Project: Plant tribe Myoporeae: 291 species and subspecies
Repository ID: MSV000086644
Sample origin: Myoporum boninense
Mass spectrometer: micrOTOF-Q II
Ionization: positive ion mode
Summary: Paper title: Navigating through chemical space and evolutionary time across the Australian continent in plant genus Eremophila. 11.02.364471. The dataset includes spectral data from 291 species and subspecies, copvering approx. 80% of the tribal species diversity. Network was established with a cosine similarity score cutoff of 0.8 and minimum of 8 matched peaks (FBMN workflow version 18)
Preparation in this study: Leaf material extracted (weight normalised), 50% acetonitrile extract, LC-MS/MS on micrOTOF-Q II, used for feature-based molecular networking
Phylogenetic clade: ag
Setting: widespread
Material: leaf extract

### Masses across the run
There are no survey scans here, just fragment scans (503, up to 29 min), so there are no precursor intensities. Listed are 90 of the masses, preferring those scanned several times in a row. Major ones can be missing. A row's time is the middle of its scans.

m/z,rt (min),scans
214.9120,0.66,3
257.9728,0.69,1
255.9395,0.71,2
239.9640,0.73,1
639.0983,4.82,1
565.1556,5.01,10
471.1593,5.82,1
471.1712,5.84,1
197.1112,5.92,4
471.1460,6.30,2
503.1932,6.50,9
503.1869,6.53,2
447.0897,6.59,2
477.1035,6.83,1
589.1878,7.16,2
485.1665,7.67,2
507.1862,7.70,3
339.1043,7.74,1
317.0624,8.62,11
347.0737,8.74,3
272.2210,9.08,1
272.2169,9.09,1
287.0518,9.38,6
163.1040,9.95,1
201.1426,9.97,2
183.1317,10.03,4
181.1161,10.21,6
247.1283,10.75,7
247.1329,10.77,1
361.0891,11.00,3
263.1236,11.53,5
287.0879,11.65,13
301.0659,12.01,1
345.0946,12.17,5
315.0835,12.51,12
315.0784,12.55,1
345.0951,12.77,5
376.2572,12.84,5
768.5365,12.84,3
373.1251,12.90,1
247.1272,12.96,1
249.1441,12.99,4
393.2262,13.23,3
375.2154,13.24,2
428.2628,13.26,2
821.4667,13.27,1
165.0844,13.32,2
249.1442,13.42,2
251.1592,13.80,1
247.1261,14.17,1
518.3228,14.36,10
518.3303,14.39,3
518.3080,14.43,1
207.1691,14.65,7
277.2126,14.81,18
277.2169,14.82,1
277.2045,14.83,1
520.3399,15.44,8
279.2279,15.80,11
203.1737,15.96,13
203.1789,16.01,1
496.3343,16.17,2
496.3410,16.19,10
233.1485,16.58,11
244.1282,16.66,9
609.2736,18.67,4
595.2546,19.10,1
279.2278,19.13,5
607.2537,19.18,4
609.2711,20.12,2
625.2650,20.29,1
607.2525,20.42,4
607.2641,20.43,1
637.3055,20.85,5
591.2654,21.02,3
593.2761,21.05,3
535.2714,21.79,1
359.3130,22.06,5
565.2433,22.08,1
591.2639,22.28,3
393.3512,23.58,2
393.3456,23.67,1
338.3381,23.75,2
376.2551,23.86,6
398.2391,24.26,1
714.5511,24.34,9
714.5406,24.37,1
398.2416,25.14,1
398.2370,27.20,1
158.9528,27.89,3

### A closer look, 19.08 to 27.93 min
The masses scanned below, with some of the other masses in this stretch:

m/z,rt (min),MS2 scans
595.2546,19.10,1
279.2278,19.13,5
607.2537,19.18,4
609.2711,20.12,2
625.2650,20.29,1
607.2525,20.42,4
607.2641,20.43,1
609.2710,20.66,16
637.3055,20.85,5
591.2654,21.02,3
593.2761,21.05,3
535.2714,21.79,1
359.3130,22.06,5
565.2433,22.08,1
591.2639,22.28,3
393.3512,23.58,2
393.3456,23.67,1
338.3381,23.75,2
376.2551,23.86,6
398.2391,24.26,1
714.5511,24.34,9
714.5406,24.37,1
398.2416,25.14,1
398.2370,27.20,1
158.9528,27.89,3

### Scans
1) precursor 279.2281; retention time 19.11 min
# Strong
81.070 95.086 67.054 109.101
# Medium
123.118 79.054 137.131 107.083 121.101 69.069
Best ion formula, uncertain: C18H31O2+. This scan alone may not settle the call. (p = 0.71).
Annotated peaks: m/z 67.054 C5H7+ | m/z 69.069 C5H9+ | m/z 79.054 C6H7+ | m/z 81.070 C6H9+ | m/z 95.086 C7H11+ | m/z 109.101 C8H13+ | m/z 121.101 C9H13+ | m/z 123.118 C9H15+ | m/z 137.131 C10H17+

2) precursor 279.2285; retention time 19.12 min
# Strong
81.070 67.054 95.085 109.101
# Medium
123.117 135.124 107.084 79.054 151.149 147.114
Best ion formula, uncertain: C18H31O2+. This scan alone may not settle the call. (p = 0.73).
Annotated peaks: m/z 67.054 C5H7+ | m/z 79.054 C6H7+ | m/z 81.070 C6H9+ | m/z 95.085 C7H11+ | m/z 107.084 C8H11+ | m/z 109.101 C8H13+ | m/z 123.117 C9H15+ | m/z 151.149 C11H19+

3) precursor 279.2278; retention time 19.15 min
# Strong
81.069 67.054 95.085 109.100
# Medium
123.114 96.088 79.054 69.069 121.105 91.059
Tentatively the lipid FA 18:3 (C18H30O2, [M+H]+). (p = 0.51).
Annotated peaks: m/z 67.054 C5H7+ | m/z 69.069 C5H9+ | m/z 79.054 C6H7+ | m/z 81.069 C6H9+ | m/z 95.085 C7H11+ | m/z 109.100 C8H13+

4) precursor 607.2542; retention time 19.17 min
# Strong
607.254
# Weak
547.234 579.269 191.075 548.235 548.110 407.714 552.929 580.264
Best ion formula, uncertain: C32H40NaO10+. This scan alone may not settle the call.

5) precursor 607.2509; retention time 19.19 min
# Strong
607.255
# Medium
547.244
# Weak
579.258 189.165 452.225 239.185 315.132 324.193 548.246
Best ion formula, uncertain: C32H40NaO10+. This scan alone may not settle the call.

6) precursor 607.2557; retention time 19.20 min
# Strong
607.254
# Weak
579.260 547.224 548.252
Best ion formula, uncertain: C32H40NaO10+. This scan alone may not settle the call. (p = 0.76).
Annotated peaks: m/z 547.224 C30H36NaO8+ | m/z 579.260 C31H40NaO9+ | m/z 607.254 C32H40NaO10+ precursor

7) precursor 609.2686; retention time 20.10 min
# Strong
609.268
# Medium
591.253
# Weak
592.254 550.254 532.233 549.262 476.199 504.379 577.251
Best ion formula, uncertain: C32H42NaO10+. This scan alone may not settle the call. (p = 0.79).
Annotated peaks: m/z 591.253 C32H40NaO9+ | m/z 609.268 C32H42NaO10+ precursor

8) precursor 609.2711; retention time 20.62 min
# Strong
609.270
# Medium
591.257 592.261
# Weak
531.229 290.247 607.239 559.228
Best ion formula, uncertain: C32H42NaO10+. This scan alone may not settle the call. (p = 0.73).
Annotated peaks: m/z 531.229 C30H36NaO7+ | m/z 591.257 C32H40NaO9+ | m/z 609.270 C32H42NaO10+ precursor

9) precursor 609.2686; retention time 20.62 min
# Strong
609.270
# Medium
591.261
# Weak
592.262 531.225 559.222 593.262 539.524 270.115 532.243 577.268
Best ion formula, uncertain: C32H42NaO10+. This scan alone may not settle the call. (p = 0.74).
Annotated peaks: m/z 591.261 C32H40NaO9+ | m/z 609.270 C32H42NaO10+ precursor

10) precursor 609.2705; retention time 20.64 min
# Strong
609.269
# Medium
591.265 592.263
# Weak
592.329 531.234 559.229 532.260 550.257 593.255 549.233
Best ion formula, uncertain: C32H42NaO10+. This scan alone may not settle the call.

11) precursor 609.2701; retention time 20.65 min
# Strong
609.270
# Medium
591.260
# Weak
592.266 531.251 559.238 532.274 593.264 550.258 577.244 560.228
Best ion formula, uncertain: C32H42NaO10+. This scan alone may not settle the call. (p = 0.70).
Annotated peaks: m/z 577.244 C31H38NaO9+ | m/z 591.260 C32H40NaO9+ | m/z 609.270 C32H42NaO10+ precursor

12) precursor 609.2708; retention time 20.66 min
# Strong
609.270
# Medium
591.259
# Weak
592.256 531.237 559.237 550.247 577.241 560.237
Best ion formula, uncertain: C32H42NaO10+. This scan alone may not settle the call. (p = 0.64).
Annotated peaks: m/z 577.241 C31H38NaO9+ | m/z 591.259 C32H40NaO9+ | m/z 609.270 C32H42NaO10+ precursor

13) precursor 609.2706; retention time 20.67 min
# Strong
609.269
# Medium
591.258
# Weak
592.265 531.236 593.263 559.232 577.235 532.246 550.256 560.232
Best ion formula, uncertain: C32H42NaO10+. This scan alone may not settle the call. (p = 0.63).
Annotated peaks: m/z 577.235 C31H38NaO9+ | m/z 591.258 C32H40NaO9+ | m/z 609.269 C32H42NaO10+ precursor

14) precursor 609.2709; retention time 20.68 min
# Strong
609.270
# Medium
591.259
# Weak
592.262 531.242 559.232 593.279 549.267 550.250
Best ion formula, uncertain: C32H42NaO10+. This scan alone may not settle the call. (p = 0.57).
Annotated peaks: m/z 531.242 C32H35O7+ | m/z 591.259 C32H40NaO9+ | m/z 609.270 C32H42NaO10+ precursor

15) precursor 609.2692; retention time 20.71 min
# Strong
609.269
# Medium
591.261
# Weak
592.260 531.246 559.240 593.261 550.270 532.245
Best ion formula, uncertain: C32H42NaO10+. This scan alone may not settle the call. (p = 0.62).
Annotated peaks: m/z 591.261 C32H40NaO9+ | m/z 609.269 C32H42NaO10+ precursor

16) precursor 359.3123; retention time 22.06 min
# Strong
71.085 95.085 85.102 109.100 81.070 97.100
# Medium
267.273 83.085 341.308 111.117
Probably MG 18:0, C21H42O4, as [M+H]+. This scan alone may not settle the call. (p = 0.70).
Annotated peaks: m/z 71.085 C5H11+ | m/z 81.070 C6H9+ | m/z 83.085 C6H11+ | m/z 85.102 C6H13+ | m/z 95.085 C7H11+ | m/z 97.100 C7H13+ | m/z 109.100 C8H13+ | m/z 111.117 C8H15+ | m/z 341.308 C21H41O3+

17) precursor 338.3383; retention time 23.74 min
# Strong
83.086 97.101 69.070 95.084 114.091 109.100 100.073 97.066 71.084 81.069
Best ion formula, uncertain: C22H44NO+. (p = 0.80).
Annotated peaks: m/z 69.070 C5H9+ | m/z 71.084 C5H11+ | m/z 81.069 C6H9+ | m/z 83.086 C6H11+ | m/z 95.084 C7H11+ | m/z 97.066 C6H9O+ | m/z 97.101 C7H13+ | m/z 109.100 C8H13+ | m/z 114.091 C6H12NO+

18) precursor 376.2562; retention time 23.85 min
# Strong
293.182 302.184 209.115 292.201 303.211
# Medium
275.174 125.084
Tentatively CC(C)(C)C(=O)Nc1cc(NC(=O)C(C)(C)C)cc(NC(=O)C(C)(C)C)c1 (C21H33N3O3, [M+H]+). This scan alone may not settle the call. (p = 0.60).
Chance of each structure for C21H33N3O3 [M+H]+: 0.60 CC(C)(C)C(=O)Nc1cc(NC(=O)C(C)(C)C)cc(NC(=O)C(C)(C)C)c1 | 0.40 other
Annotated peaks: m/z 275.174 C16H23N2O2+ | m/z 292.201 C16H26N3O2+ | m/z 293.182 C16H25N2O3+ | m/z 302.184 C17H24N3O2+

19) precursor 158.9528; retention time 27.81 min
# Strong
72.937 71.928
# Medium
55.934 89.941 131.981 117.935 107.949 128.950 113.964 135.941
Reads as inorganic or metal-containing ion. (p = 0.80)

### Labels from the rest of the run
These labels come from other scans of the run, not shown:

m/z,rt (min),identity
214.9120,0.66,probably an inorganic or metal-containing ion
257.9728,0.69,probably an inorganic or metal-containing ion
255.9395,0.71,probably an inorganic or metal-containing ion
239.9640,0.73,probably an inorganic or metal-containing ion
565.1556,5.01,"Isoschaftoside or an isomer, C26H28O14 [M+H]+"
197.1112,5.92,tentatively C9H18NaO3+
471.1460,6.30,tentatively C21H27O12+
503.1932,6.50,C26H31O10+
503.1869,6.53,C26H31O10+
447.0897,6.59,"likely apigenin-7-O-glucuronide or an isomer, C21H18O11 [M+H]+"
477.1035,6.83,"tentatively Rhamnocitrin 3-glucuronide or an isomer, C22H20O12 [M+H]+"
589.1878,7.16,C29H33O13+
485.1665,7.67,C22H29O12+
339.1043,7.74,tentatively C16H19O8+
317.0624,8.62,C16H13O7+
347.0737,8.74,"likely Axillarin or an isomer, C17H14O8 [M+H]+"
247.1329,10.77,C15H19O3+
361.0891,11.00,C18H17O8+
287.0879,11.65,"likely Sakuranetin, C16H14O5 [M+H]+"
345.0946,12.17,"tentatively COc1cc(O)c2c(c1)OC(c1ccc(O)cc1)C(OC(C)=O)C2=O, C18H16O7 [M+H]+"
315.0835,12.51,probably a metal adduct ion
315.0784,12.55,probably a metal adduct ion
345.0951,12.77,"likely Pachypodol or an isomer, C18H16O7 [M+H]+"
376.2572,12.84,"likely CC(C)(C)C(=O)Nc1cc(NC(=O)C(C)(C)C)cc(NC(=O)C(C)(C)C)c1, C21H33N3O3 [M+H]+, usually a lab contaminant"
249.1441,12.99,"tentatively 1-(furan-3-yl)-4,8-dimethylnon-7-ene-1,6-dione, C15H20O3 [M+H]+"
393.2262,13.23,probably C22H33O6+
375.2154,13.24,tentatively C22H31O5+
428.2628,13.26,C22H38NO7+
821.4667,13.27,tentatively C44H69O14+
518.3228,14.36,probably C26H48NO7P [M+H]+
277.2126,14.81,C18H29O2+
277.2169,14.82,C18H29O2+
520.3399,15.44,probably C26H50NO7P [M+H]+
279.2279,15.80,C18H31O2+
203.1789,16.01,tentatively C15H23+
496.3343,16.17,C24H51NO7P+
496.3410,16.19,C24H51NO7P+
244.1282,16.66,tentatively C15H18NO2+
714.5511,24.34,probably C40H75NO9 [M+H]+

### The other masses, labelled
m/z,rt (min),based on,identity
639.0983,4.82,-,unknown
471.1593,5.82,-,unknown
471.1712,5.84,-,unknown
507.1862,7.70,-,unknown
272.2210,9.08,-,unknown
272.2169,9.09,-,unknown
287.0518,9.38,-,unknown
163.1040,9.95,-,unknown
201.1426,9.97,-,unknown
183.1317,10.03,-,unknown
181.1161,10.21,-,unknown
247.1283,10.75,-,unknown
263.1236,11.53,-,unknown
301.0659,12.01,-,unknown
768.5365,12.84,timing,"probably [2M+NH4]+ of the molecule that gives 376.2572 (C21H33N3O3), usually a lab contaminant"
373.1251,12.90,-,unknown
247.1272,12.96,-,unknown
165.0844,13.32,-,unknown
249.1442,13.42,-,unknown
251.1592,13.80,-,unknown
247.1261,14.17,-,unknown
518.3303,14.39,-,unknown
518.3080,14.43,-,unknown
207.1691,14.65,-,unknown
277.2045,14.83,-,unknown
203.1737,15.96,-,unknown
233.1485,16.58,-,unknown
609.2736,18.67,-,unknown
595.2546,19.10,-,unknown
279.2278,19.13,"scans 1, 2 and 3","tentatively FA 18:3, C18H30O2 [M+H]+"
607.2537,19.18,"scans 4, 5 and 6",tentatively C32H40NaO10+
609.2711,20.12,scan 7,tentatively C32H42NaO10+
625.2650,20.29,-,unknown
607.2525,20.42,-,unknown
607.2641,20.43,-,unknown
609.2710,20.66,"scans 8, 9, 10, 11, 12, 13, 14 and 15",tentatively C32H42NaO10+
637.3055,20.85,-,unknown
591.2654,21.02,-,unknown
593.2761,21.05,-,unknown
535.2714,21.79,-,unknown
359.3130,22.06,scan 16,"likely MG 18:0, C21H42O4 [M+H]+"
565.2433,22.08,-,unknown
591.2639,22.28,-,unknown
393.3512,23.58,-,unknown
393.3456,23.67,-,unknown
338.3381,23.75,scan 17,tentatively C22H44NO+
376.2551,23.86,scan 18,"tentatively CC(C)(C)C(=O)Nc1cc(NC(=O)C(C)(C)C)cc(NC(=O)C(C)(C)C)c1, C21H33N3O3 [M+H]+, usually a lab contaminant"
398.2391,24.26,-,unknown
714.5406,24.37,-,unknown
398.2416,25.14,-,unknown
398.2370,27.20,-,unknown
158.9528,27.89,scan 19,probably an inorganic or metal-containing ion

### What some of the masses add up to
- At 12.84 min, 2 masses probably come from one molecule, likely CC(C)(C)C(=O)Nc1cc(NC(=O)C(C)(C)C)cc(NC(=O)C(C)(C)C)c1 (C21H33N3O3), usually a lab contaminant: 376.2572 [M+H]+ and 768.5365 [2M+NH4]+.